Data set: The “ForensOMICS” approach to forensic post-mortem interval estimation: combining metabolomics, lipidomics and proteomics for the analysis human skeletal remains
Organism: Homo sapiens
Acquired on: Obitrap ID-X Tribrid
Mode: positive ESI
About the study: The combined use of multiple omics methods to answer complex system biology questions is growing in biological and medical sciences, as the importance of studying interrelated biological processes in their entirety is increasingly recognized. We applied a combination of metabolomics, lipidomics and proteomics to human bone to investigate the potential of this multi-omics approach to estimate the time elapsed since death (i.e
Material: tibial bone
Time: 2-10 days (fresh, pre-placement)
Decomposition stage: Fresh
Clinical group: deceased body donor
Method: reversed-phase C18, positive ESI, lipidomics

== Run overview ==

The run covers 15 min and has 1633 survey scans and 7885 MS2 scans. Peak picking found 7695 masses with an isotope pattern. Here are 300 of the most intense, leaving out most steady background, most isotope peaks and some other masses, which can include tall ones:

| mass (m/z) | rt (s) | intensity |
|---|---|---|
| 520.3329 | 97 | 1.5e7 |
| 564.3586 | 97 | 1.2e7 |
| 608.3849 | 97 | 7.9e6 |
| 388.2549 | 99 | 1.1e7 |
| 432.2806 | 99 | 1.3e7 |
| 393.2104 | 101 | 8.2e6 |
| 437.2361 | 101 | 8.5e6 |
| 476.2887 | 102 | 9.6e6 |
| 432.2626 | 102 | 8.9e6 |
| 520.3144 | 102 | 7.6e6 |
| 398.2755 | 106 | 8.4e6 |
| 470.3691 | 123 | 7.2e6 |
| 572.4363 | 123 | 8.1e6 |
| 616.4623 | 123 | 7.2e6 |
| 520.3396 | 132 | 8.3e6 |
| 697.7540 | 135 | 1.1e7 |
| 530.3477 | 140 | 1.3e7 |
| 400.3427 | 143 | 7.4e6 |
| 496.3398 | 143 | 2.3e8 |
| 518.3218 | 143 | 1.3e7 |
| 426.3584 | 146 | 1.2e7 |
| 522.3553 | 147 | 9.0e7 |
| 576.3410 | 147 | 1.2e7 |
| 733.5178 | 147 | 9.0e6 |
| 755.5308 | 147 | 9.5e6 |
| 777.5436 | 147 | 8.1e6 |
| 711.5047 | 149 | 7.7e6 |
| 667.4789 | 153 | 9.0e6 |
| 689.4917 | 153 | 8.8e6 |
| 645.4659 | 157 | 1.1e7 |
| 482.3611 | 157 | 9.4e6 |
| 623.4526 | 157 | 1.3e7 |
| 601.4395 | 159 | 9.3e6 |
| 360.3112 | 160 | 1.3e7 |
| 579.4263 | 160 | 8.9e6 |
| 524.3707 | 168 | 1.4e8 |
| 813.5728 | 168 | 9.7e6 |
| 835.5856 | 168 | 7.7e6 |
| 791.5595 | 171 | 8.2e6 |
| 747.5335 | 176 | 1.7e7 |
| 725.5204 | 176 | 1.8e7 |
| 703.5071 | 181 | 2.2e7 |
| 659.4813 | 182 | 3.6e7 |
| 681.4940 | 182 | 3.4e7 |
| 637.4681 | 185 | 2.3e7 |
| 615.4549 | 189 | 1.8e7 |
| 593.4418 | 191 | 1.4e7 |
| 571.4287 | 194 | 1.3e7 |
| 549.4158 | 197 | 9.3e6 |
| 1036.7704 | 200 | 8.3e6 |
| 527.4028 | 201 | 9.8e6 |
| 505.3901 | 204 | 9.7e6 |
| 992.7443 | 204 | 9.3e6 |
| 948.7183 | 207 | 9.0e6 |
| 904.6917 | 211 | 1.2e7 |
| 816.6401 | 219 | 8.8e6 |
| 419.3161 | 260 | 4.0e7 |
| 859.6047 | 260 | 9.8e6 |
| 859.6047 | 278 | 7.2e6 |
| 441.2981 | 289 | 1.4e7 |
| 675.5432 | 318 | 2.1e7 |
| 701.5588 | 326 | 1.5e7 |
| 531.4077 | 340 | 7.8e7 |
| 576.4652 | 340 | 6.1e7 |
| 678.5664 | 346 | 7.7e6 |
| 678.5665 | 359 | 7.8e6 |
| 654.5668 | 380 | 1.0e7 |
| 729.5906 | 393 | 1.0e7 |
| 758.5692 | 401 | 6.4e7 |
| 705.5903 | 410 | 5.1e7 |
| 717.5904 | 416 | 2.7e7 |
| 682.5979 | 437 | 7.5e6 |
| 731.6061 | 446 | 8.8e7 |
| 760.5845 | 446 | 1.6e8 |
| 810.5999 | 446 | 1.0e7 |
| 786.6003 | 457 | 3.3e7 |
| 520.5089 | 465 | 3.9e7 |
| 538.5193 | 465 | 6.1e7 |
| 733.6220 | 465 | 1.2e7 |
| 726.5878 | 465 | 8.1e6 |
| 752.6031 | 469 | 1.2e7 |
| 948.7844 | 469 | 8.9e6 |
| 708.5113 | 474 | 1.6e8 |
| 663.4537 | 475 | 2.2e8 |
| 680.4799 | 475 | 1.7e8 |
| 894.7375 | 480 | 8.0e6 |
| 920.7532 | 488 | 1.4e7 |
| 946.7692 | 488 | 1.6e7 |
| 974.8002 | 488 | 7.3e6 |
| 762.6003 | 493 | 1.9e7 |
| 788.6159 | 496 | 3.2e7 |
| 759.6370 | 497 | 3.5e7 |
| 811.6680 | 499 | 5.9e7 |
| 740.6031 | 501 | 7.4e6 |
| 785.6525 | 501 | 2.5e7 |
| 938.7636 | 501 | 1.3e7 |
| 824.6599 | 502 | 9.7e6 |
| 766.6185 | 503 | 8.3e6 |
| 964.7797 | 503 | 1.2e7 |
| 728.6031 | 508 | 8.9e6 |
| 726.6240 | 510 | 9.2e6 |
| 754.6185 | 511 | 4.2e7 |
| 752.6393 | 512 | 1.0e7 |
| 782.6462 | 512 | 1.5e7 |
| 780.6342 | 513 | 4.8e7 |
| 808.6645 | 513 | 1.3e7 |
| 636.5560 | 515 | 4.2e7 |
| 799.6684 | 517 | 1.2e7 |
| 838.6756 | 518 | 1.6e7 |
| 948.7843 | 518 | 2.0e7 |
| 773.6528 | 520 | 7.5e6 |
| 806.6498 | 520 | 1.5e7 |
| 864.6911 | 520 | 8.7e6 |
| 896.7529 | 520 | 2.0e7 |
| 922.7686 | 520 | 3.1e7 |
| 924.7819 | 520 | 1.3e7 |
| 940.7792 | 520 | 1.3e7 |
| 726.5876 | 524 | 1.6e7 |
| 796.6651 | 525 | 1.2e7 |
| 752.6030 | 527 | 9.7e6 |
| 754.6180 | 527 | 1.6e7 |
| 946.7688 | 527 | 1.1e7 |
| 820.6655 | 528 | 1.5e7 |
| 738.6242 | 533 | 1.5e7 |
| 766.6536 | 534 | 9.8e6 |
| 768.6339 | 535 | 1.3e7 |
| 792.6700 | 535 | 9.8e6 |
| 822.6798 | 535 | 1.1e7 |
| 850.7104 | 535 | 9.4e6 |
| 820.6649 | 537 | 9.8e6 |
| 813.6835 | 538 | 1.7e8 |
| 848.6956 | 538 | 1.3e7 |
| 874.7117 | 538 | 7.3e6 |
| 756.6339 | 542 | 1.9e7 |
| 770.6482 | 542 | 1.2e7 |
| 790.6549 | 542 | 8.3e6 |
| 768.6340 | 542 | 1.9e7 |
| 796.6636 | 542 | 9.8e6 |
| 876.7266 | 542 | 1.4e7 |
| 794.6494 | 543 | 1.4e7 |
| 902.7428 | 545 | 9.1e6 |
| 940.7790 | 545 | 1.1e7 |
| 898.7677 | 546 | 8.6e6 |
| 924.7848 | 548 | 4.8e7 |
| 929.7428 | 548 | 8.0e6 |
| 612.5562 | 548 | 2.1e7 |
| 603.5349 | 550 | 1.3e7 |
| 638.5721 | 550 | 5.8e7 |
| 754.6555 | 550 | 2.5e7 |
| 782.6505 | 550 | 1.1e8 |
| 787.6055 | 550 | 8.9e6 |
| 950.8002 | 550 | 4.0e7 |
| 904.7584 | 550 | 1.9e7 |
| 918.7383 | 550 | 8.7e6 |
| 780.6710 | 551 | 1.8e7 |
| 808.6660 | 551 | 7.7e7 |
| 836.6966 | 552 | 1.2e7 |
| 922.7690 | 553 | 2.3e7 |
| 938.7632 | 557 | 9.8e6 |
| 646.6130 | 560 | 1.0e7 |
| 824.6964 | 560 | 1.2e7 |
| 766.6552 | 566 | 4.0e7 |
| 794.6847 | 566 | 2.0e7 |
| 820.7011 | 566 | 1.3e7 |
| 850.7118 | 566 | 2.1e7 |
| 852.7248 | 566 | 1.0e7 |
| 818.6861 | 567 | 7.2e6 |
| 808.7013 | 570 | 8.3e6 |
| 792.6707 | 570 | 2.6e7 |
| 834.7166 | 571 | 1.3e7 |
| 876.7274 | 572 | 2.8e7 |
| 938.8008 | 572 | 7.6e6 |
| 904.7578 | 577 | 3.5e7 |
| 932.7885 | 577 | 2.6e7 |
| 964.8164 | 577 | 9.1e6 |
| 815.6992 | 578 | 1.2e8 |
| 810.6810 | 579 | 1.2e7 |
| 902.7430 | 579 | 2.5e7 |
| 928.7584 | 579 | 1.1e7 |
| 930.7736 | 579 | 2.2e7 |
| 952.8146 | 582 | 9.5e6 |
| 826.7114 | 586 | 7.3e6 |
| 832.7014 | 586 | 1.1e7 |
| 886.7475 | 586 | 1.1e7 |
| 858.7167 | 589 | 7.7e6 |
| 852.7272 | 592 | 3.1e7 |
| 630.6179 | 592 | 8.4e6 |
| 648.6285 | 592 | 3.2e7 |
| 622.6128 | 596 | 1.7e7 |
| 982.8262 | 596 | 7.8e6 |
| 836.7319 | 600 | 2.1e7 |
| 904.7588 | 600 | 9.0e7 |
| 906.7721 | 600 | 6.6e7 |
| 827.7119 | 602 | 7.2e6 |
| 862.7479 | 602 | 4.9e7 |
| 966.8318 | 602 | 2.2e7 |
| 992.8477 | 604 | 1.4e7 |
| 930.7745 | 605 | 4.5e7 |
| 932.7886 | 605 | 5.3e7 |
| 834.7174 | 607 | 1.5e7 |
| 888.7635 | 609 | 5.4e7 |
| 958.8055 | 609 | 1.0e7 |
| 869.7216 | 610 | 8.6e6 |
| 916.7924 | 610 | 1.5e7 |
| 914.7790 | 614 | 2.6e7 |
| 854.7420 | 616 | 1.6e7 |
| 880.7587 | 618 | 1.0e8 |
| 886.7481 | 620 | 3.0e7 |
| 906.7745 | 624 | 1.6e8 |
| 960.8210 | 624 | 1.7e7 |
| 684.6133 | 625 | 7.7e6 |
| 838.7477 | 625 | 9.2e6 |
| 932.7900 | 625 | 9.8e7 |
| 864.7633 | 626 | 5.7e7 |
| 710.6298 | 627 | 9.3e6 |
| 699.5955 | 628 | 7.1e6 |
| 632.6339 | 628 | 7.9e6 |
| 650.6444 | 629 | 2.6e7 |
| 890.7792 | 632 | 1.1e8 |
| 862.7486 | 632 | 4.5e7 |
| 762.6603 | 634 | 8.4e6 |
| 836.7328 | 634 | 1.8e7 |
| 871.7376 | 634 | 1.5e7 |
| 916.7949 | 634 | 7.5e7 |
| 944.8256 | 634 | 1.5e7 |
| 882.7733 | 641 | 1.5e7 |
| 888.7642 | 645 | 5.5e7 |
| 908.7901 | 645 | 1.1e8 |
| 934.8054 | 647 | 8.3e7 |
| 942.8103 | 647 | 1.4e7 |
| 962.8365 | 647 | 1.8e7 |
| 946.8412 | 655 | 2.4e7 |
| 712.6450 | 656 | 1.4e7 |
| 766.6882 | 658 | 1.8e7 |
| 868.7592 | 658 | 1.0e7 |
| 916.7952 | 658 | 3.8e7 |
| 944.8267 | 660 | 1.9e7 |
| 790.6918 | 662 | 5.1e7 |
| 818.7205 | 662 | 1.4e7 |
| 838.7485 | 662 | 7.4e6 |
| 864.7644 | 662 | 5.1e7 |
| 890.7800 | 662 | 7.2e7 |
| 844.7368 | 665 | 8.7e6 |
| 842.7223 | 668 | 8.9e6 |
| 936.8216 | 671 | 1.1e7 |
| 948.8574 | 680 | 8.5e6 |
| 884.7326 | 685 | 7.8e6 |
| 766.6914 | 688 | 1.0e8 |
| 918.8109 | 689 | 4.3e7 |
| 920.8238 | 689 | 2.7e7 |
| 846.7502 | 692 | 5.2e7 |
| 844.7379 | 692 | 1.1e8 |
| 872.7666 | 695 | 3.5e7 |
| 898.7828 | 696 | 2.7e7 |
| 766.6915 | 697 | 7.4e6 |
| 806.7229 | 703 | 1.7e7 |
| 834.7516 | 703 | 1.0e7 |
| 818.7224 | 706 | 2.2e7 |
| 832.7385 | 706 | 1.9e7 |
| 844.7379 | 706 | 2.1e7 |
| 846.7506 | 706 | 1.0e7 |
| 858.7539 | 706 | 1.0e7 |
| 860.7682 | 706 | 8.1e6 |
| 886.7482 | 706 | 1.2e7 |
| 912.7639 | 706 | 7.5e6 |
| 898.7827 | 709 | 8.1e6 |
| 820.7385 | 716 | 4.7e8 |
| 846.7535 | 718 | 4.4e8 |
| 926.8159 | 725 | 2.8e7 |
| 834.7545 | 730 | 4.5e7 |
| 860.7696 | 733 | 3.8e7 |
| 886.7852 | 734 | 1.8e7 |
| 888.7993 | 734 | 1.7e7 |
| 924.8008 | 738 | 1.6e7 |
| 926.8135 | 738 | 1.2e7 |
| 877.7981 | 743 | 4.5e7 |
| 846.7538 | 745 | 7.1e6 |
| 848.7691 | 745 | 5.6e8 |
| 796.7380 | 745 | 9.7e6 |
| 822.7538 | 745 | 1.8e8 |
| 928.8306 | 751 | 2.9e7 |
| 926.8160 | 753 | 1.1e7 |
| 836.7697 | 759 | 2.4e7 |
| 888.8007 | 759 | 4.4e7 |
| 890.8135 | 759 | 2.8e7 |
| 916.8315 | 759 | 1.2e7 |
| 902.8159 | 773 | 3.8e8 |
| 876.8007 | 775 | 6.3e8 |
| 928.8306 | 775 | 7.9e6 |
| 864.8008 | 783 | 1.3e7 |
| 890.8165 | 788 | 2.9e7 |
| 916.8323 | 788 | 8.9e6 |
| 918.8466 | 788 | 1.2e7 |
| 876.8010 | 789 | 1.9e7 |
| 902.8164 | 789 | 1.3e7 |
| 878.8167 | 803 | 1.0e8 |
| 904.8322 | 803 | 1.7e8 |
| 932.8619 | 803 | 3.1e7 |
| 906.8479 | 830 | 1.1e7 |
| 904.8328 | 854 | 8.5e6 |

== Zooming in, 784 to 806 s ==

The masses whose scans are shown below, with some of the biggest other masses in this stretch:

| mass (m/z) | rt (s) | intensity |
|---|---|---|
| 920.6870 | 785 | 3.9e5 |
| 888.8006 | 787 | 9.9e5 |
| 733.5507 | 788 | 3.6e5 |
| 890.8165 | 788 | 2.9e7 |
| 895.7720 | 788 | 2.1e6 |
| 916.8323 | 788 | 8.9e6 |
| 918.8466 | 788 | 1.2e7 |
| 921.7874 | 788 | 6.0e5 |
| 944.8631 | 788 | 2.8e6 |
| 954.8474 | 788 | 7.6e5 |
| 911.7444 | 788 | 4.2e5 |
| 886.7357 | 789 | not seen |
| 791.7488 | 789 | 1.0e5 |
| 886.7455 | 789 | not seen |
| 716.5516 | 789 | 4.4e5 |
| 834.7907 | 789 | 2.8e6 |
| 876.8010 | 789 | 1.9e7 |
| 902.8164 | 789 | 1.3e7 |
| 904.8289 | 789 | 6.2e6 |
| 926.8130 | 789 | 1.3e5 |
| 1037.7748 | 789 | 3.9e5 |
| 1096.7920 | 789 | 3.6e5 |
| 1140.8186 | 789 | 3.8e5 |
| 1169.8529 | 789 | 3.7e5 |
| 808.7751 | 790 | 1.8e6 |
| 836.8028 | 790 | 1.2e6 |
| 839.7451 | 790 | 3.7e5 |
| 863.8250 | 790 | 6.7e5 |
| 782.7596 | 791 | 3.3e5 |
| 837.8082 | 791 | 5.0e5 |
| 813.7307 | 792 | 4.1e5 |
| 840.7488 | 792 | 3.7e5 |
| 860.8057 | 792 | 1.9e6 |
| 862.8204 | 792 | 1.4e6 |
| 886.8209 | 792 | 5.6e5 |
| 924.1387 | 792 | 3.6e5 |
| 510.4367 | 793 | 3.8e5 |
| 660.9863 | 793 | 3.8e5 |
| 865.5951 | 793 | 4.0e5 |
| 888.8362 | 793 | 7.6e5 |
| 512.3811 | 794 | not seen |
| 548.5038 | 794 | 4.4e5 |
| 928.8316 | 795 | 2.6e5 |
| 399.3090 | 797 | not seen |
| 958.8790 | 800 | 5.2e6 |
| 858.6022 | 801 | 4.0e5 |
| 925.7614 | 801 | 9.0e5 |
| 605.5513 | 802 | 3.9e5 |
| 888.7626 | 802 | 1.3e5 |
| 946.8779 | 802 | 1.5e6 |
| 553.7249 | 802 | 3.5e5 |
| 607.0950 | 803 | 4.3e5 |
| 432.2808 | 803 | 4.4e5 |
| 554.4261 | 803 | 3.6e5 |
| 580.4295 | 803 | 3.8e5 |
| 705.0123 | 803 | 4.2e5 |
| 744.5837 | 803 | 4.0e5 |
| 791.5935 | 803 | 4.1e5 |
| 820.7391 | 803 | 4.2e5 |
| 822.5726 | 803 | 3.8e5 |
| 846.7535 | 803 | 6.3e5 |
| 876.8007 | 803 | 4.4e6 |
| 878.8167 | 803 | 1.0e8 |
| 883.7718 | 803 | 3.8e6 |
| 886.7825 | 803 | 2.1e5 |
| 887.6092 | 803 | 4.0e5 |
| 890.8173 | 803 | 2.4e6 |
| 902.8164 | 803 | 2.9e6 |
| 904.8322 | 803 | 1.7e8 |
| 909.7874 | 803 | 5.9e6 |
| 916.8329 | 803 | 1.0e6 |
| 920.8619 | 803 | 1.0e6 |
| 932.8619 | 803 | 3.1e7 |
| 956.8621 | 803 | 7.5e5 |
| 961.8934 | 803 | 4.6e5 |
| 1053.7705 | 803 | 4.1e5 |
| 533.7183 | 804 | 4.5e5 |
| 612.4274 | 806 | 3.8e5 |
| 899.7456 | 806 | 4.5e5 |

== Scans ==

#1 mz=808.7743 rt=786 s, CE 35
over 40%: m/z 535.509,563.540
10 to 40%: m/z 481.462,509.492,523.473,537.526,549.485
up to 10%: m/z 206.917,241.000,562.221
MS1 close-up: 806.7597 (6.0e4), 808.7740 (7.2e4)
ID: Tentative composition C51H102NO5+.
Annotated peaks:
- 481.462 C31H61O3+
- 509.492 C33H65O3+
- 523.473 C33H63O4+
- 535.509 C35H67O3+
- 563.540 C37H71O3+

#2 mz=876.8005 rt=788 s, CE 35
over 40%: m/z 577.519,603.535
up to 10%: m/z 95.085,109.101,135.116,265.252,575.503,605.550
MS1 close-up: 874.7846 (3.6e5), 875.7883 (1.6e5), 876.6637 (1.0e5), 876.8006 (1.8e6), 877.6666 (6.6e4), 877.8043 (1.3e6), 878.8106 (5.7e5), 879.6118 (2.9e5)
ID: [M+NH4]+ of TG 52:2, C55H102O6 (rule-based lipid annotation). Only the total of carbons and double bonds is known.
Annotated peaks:
- 95.085 C7H11+
- 265.252 C18H33O+
- 575.503 C37H67O4+
- 577.519 C37H69O4+
- 603.535 C39H71O4+

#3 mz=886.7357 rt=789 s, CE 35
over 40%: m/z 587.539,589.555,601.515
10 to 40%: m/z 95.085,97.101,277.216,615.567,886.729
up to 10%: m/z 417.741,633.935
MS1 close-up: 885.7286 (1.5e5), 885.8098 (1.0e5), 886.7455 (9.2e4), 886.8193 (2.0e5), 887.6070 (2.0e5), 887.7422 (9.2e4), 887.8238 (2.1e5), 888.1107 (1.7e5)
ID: By mass alone: 97.101 C7H13+, 95.085 C7H11+.

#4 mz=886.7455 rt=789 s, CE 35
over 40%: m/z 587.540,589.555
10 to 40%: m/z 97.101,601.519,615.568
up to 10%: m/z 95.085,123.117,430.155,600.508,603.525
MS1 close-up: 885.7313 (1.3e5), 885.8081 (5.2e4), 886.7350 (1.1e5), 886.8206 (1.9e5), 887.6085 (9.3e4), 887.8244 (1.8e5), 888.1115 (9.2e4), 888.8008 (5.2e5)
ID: By mass alone: 97.101 C7H13+, 95.085 C7H11+.

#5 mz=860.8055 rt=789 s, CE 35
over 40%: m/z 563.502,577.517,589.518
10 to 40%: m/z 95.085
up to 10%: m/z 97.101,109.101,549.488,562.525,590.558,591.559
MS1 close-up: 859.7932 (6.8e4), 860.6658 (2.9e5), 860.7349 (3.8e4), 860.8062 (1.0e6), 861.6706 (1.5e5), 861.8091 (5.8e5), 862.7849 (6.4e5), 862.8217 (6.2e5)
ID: Tentative composition C55H106NO5+.
Annotated peaks:
- 95.085 C7H11+
- 97.101 C7H13+
- 109.101 C8H13+
- 549.488 C35H65O4+
- 563.502 C36H67O4+
- 577.517 C37H69O4+
- 589.518 C38H69O4+

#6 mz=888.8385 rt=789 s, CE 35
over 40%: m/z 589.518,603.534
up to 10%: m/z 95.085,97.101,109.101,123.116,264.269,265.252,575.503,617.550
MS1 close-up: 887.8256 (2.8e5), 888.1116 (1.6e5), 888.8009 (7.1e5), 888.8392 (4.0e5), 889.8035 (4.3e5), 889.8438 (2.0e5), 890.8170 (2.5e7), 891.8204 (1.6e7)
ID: Tentative composition C57H110NO5+. This scan alone may not settle the call. Confidence 0.79. The spectrum may be mixed.
Annotated peaks:
- 95.085 C7H11+
- 109.101 C8H13+
- 264.269 C18H34N+
- 265.252 C18H33O+
- 575.503 C37H67O4+
- 589.518 C38H69O4+
- 603.534 C39H71O4+
- 617.550 C40H73O4+
Structure candidates for C57H109NO5 [M+H]+, most likely first:
- CCCCCCCCCCCCCC=CC(O)C(CO)NC(=O)CCCCCCCC=CCCCCCCCCCCCOC(=O)CCCCCCCCCCCCCCCCC, p=0.07
- CCCCCCCCCCCCCC=CC(O)C(CO)NC(=O)CCCCCCCC=CCCCCCCCCCOC(=O)CCCCCCCCCCCCCCCCCCC, p=0.03
- CCCCCCCCCCCCCC=CC(O)C(CO)NC(=O)CCCCCCCCCC=CCCCCCCOC(=O)CCCCCCCCCCCCCCCCCCCC, p=0.03
- CCCCCCCCCCCCCC=CC(O)C(CO)NC(=O)CCCCCCCCCC=CCCCCCCCCOC(=O)CCCCCCCCCCCCCCCCCC, p=0.03
- CCCCCCCCCCCCCC=CC(O)C(CO)NC(=O)CCCCCCCCCC=CCCCCCCCCCCCOC(=O)CCCCCCCCCCCCCCC, p=0.03
- none of these, p=0.81

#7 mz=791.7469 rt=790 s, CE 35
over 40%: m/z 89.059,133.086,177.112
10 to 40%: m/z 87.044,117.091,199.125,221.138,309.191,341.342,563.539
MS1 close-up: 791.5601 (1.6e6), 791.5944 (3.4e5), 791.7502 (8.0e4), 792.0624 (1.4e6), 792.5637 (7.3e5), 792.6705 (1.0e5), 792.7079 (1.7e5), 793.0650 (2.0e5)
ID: Tentative composition C51H99O5+. This ion alone may not settle the call. Confidence 0.73. The spectrum may be mixed.
Annotated peaks:
- 87.044 C4H7O2+
- 117.091 C6H13O2+
- 341.342 C22H45O2+
- 563.539 C37H71O3+

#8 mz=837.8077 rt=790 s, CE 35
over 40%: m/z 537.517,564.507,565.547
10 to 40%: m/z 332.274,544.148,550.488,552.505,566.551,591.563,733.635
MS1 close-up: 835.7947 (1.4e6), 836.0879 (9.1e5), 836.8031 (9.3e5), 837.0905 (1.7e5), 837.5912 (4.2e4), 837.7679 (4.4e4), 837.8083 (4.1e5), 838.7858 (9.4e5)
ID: No annotation.

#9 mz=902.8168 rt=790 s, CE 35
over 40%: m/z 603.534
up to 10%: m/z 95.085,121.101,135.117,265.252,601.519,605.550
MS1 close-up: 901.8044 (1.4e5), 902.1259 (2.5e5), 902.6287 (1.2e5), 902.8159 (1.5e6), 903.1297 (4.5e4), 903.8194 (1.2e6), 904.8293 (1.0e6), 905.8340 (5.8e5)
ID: Lipid: TG 54:3 (C57H104O6, [M+NH4]+).
Annotated peaks:
- 95.085 C7H11+
- 601.519 C39H69O4+
- 603.534 C39H71O4+
- 605.550 C39H73O4+

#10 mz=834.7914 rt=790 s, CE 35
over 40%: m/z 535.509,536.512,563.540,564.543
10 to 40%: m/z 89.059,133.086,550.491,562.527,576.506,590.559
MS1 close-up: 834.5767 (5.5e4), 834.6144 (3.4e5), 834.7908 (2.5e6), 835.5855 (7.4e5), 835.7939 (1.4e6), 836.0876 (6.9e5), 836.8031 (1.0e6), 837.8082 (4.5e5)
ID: Ion formula C53H104NO5+; adduct and structure open.

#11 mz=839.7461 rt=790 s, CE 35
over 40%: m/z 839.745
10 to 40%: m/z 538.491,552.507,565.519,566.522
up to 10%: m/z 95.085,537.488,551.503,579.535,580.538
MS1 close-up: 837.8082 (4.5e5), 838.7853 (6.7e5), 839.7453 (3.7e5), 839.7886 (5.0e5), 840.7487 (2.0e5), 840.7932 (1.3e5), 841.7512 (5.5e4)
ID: Ion formula C53H100NaO5+; adduct and structure open. This ion alone may not settle the call. The spectrum may be mixed.

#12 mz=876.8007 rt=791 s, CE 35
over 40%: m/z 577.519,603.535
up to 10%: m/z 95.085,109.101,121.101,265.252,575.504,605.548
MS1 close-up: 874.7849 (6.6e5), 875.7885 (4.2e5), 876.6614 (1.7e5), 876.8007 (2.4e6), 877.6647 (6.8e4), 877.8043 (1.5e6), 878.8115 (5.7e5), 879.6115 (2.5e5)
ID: [M+NH4]+ of TG 52:2, C55H102O6 (rule-based lipid annotation).
Annotated peaks:
- 95.085 C7H11+
- 265.252 C18H33O+
- 575.504 C37H67O4+
- 577.519 C37H69O4+
- 603.535 C39H71O4+

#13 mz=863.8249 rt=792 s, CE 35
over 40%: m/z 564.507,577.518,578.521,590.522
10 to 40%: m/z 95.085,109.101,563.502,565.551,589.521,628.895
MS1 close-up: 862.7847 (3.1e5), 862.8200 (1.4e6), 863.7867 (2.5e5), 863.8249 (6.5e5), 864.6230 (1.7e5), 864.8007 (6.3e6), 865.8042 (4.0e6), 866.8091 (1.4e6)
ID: Tentative composition C55H108NO5+. The selected precursor is its M+1 isotope peak.

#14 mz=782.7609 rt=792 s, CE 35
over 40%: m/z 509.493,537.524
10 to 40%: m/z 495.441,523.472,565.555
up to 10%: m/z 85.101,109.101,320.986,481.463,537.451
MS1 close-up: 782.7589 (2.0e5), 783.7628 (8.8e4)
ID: Tentative composition C49H100NO5+.
Annotated peaks:
- 85.101 C6H13+
- 109.101 C8H13+
- 509.493 C33H65O3+
- 537.524 C35H69O3+
- 565.555 C37H73O3+

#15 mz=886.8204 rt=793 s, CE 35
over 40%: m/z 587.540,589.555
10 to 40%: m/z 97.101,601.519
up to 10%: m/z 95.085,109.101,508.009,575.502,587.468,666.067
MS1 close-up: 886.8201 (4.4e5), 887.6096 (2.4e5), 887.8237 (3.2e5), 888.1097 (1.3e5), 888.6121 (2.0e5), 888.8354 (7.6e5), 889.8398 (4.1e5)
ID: Tentative composition C57H108NO5+.
Annotated peaks:
- 95.085 C7H11+
- 97.101 C7H13+
- 109.101 C8H13+
- 575.502 C37H67O4+
- 587.540 C39H71O3+
- 589.555 C39H73O3+
- 601.519 C39H69O4+

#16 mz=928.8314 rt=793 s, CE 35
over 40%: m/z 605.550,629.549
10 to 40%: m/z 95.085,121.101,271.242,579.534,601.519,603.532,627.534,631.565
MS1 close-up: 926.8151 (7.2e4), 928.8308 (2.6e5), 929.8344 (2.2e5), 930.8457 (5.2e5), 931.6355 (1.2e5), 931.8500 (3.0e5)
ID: Tentative composition C59H110NO6+.
Annotated peaks:
- 95.085 C7H11+
- 121.101 C9H13+
- 271.242 C20H31+
- 579.534 C37H71O4+
- 601.519 C39H69O4+
- 603.532 C39H71O4+
- 605.550 C39H73O4+
- 627.534 C41H71O4+
- 629.549 C41H73O4+
- 631.565 C41H75O4+

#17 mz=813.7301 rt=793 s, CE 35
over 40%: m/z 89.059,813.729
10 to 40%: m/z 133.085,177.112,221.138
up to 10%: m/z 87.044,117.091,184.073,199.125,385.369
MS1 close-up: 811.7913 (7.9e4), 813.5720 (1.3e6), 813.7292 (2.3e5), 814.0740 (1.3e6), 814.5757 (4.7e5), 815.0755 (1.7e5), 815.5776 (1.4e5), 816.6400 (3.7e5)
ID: Tentative composition C51H98NaO5+. The spectrum may be mixed.
Annotated peaks:
- 87.044 C4H7O2+
- 117.091 C6H13O2+
- 813.729 precursor

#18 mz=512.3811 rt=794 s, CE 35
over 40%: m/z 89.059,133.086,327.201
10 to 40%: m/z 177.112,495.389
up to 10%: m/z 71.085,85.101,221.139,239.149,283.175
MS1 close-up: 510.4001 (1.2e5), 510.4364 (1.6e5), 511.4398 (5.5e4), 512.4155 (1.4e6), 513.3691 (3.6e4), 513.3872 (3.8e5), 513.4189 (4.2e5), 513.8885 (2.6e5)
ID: Formula candidates: C25H54NO9+ 0.08. By mass alone: 133.086 C6H13O3+, 89.059 C4H9O2+, 85.101 C6H13+, 71.085 C5H11+.

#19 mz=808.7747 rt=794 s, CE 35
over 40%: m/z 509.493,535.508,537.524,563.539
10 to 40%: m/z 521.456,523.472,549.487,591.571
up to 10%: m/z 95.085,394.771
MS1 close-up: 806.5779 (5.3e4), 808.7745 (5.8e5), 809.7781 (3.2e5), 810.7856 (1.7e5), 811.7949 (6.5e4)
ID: C51H102NO5+; most likely C51H98O5 as [M+NH4]+. No structure assigned. Confidence 0.97.
Annotated peaks:
- 95.085 C7H11+
- 509.493 C33H65O3+
- 523.472 C33H63O4+
- 535.508 C35H67O3+
- 537.524 C35H69O3+
- 563.539 C37H71O3+
- 591.571 C39H75O3+

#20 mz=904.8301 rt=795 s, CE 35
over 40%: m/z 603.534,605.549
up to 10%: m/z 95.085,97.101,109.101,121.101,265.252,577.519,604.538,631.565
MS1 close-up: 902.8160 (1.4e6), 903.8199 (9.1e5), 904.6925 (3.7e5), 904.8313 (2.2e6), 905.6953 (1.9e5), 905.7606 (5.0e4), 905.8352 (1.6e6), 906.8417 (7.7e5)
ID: Lipid: TG 54:2 (C57H106O6, [M+NH4]+).
Annotated peaks:
- 95.085 C7H11+
- 109.101 C8H13+
- 121.101 C9H13+
- 265.252 C18H33O+
- 577.519 C37H69O4+
- 603.534 C39H71O4+
- 605.549 C39H73O4+
- 631.565 C41H75O4+

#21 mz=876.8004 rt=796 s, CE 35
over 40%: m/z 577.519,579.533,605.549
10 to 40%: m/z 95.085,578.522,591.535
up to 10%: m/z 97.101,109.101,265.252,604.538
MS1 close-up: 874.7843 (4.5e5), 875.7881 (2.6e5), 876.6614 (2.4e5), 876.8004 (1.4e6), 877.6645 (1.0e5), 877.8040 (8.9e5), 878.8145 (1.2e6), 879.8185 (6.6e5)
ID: triacylglycerol; TG 52:2; C55H102O6; [M+NH4]+.
Annotated peaks:
- 95.085 C7H11+
- 97.101 C7H13+
- 109.101 C8H13+
- 265.252 C18H33O+
- 577.519 C37H69O4+
- 579.533 C37H71O4+
- 591.535 C38H71O4+
- 605.549 C39H73O4+

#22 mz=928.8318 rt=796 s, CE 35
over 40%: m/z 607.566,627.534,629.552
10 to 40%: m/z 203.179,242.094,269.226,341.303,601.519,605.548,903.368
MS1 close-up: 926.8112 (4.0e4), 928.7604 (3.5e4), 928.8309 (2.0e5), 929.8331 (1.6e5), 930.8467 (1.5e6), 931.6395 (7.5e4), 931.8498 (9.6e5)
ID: C59H110NO6+; most likely C59H106O6 as [M+NH4]+. No structure assigned. Confidence 1.00.
Annotated peaks:
- 203.179 C15H23+
- 242.094 C15H14O3+•
- 269.226 C20H29+
- 341.303 C21H41O3+
- 601.519 C39H69O4+
- 605.548 C39H73O4+
- 607.566 C39H75O4+
- 627.534 C41H71O4+
- 629.552 C41H73O4+

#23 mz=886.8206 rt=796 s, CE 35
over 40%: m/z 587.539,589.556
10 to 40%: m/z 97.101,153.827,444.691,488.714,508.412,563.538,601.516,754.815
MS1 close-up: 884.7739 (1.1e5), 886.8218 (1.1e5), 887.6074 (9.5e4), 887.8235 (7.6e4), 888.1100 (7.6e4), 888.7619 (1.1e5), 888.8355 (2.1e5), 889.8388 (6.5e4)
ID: Tentative composition C57H108NO5+.
Annotated peaks:
- 97.101 C7H13+
- 508.412 C31H56O5+•
- 563.538 C37H71O3+
- 587.539 C39H71O3+
- 589.556 C39H73O3+
- 601.516 C39H69O4+
- 754.815 C53H104N+

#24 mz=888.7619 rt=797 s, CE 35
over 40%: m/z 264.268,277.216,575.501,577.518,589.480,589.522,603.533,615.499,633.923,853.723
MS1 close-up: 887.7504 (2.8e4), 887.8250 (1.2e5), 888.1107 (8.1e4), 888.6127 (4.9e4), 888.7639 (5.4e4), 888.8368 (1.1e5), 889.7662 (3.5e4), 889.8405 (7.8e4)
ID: Ion formula C55H102NO7+; adduct and structure open. This scan alone may not settle the call. Confidence 0.96. The spectrum may be mixed.
Annotated peaks:
- 264.268 C18H34N+
- 277.216 C18H29O2+
- 575.501 C37H67O4+
- 577.518 C37H69O4+
- 589.480 C37H65O5+
- 603.533 C39H71O4+
- 615.499 C39H67O5+
- 853.723 C55H97O6+ loss of H2O + NH3

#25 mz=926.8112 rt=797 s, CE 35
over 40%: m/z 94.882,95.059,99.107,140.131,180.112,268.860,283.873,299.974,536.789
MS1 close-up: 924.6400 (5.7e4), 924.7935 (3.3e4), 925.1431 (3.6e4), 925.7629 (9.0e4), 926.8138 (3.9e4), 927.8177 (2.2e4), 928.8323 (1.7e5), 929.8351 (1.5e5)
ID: Ion formula C57H109NNaO6+; adduct and structure open. This ion alone may not settle the call.

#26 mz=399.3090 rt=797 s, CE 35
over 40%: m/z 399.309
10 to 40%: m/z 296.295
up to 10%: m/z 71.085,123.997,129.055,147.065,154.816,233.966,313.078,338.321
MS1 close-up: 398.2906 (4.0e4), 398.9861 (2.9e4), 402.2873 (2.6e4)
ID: Tentative composition C21H44NaO5+. This ion alone may not settle the call.

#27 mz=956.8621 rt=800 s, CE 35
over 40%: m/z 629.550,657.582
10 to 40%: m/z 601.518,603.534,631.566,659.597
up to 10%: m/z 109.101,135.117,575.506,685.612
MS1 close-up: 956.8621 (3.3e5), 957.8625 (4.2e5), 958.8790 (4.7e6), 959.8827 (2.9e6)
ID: Level 3: TG 58:4 | C61H110O6 | [M+NH4]+.
Annotated peaks:
- 109.101 C8H13+
- 135.117 C10H15+
- 601.518 C39H69O4+
- 603.534 C39H71O4+
- 629.550 C41H73O4+
- 631.566 C41H75O4+
- 657.582 C43H77O4+
- 659.597 C43H79O4+
- 685.612 C45H81O4+

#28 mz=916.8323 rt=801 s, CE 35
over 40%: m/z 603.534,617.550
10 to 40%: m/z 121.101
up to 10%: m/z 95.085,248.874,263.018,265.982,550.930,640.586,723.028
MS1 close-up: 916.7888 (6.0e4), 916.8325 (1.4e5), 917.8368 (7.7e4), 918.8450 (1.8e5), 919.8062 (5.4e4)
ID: [M+NH4]+ of TG 55:3, C58H106O6 (rule-based lipid annotation).
Annotated peaks:
- 95.085 C7H11+
- 121.101 C9H13+
- 603.534 C39H71O4+
- 617.550 C40H73O4+
- 640.586 C39H78NO5+

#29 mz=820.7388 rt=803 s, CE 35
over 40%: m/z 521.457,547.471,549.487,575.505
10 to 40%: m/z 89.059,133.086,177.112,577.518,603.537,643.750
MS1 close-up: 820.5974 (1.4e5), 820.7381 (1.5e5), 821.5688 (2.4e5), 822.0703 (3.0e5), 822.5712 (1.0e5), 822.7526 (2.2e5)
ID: triacylglycerol; TG 48:2; C51H94O6; [M+NH4]+. Only the total of carbons and double bonds is known.
Annotated peaks:
- 521.457 C33H61O4+
- 547.471 C35H63O4+
- 549.487 C35H65O4+
- 577.518 C37H69O4+

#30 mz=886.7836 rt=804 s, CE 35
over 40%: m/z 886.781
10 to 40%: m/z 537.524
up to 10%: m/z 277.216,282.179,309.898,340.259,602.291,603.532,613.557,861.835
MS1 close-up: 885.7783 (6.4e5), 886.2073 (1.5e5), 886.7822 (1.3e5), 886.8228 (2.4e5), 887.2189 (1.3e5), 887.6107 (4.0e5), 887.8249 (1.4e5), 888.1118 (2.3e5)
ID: Tentative composition C54H105NNaO6+. This ion alone may not settle the call. Confidence 0.71. The spectrum may be mixed.
Annotated peaks:
- 277.216 C18H29O2+
- 537.524 C35H69O3+
- 886.781 precursor

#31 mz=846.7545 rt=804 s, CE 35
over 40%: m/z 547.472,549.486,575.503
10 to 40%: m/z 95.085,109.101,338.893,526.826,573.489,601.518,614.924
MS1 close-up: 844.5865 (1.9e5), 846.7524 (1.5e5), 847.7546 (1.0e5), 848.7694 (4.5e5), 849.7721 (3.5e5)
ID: [M+NH4]+ of TG 50:3, C53H96O6 (rule-based lipid annotation).
Annotated peaks:
- 95.085 C7H11+
- 109.101 C8H13+
- 547.472 C35H63O4+
- 549.486 C35H65O4+
- 573.489 C37H65O4+
- 575.503 C37H67O4+
- 601.518 C39H69O4+

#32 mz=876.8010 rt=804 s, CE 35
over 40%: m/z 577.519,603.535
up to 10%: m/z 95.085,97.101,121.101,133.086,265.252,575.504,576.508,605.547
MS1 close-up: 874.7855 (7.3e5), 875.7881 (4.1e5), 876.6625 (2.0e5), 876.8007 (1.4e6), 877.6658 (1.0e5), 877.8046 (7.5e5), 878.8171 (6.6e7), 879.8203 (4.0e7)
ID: [M+NH4]+ of TG 52:2, C55H102O6 (rule-based lipid annotation).
Annotated peaks:
- 95.085 C7H11+
- 97.101 C7H13+
- 121.101 C9H13+
- 265.252 C18H33O+
- 575.504 C37H67O4+
- 577.519 C37H69O4+
- 603.535 C39H71O4+
- 605.547 C39H73O4+

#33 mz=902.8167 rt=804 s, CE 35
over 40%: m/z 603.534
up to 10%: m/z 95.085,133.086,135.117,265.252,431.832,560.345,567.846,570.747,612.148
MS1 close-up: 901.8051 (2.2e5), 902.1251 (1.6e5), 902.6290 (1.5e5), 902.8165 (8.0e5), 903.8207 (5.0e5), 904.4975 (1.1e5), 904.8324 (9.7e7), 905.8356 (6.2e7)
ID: triacylglycerol; TG 54:3; C57H104O6; [M+NH4]+.
Annotated peaks:
- 95.085 C7H11+
- 135.117 C10H15+
- 265.252 C18H33O+
- 603.534 C39H71O4+

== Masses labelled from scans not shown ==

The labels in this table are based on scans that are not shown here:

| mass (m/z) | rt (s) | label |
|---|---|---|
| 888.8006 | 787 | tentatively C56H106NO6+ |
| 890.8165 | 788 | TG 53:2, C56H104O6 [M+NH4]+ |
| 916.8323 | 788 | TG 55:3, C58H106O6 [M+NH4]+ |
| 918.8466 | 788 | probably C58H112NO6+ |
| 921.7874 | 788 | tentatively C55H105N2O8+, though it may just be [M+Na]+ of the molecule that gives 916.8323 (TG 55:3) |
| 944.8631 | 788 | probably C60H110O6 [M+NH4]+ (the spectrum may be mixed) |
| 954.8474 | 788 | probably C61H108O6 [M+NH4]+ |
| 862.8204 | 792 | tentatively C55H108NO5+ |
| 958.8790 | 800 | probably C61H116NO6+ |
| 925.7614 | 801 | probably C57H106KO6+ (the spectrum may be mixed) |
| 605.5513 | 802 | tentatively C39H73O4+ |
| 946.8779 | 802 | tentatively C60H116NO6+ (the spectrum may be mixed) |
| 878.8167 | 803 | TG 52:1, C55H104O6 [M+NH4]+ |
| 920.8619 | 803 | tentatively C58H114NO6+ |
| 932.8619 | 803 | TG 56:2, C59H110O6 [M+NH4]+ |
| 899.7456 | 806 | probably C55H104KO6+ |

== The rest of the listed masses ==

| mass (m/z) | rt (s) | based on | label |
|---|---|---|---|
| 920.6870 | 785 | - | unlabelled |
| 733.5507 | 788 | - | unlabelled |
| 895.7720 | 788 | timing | probably [M+Na]+ of the molecule that gives 890.8165 (TG 53:2) |
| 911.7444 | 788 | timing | probably [M+K]+ of the molecule that gives 890.8165 (TG 53:2) |
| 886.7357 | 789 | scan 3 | unlabelled |
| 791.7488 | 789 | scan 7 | tentatively C51H99O5+ (the spectrum may be mixed) |
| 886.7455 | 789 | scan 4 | unlabelled |
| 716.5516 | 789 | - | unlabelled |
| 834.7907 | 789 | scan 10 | probably C53H104NO5+ |
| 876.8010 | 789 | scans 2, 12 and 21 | TG 52:2, C55H102O6 [M+NH4]+ |
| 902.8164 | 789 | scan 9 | TG 54:3, C57H104O6 [M+NH4]+ |
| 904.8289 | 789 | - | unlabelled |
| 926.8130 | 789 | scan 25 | probably C57H109NNaO6+ |
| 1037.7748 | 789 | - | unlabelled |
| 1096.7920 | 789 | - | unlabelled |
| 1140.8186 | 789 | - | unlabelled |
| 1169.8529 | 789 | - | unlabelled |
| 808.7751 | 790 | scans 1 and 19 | probably C51H98O5 [M+NH4]+ |
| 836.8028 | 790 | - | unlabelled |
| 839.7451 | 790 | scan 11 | probably C53H100NaO5+ (the spectrum may be mixed) |
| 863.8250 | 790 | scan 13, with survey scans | probably an isotope peak of 862.8204 |
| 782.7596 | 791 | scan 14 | tentatively C49H100NO5+ |
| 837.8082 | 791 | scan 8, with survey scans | probably an isotope peak of 836.8028 |
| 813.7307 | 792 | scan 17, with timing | probably [M+Na]+ of the molecule that gives 808.7751 (C51H98O5) |
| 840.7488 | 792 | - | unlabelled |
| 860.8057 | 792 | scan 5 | tentatively C55H106NO5+ |
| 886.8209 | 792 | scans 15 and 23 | tentatively C57H108NO5+ |
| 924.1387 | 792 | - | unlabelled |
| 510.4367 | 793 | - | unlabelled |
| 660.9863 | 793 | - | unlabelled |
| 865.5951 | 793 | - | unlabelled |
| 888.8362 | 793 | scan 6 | tentatively C57H110NO5+ (the spectrum may be mixed) |
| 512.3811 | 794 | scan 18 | unlabelled |
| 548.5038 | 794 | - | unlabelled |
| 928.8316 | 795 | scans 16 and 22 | probably C59H106O6 [M+NH4]+ |
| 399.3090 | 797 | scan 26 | tentatively C21H44NaO5+ (not in the survey scan, so doubtful) |
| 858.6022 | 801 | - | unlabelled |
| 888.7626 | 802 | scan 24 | probably C55H102NO7+ (the spectrum may be mixed) |
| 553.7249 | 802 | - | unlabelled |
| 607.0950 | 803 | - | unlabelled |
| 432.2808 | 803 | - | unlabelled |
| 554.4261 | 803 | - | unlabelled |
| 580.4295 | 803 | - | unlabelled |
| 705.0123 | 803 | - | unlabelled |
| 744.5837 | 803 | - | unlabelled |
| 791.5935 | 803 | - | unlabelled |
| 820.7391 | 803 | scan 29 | TG 48:2, C51H94O6 [M+NH4]+ |
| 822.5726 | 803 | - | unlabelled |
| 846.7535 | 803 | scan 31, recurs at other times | TG 50:3, C53H96O6 [M+NH4]+ (perhaps background, or a peak's tail) |
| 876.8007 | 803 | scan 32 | TG 52:2, C55H102O6 [M+NH4]+ |
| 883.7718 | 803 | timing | probably [M+Na]+ of the molecule that gives 878.8167 (TG 52:1) |
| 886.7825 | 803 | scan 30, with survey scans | probably an isotope peak of 883.7718, and not the ion that its scan alone suggests |
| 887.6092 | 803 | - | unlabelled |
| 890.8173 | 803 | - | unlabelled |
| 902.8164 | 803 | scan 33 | TG 54:3, C57H104O6 [M+NH4]+ |
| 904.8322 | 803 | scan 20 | TG 54:2, C57H106O6 [M+NH4]+ |
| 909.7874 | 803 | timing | probably [M+Na]+ of the molecule that gives 904.8322 (TG 54:2) |
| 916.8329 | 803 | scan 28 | TG 55:3, C58H106O6 [M+NH4]+ |
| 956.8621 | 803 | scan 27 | TG 58:4, C61H110O6 [M+NH4]+ |
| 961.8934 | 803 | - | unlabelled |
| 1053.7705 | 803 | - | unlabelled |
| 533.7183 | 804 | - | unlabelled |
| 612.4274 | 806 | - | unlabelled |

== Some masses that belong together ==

- At 788 s, 3 masses probably come from one molecule, TG 53:2 (C56H104O6): 890.8165 [M+NH4]+, 895.7720 [M+Na]+ and 911.7444 [M+K]+.
- At 790 s, 2 masses probably come from one molecule, C51H98O5: 808.7751 [M+NH4]+ and 813.7307 [M+Na]+.
- At 803 s, 2 masses probably come from one molecule, TG 54:2 (C57H106O6): 904.8322 [M+NH4]+ and 909.7874 [M+Na]+.
- At 803 s, 2 masses probably come from one molecule, TG 52:1 (C55H104O6): 878.8167 [M+NH4]+ and 883.7718 [M+Na]+.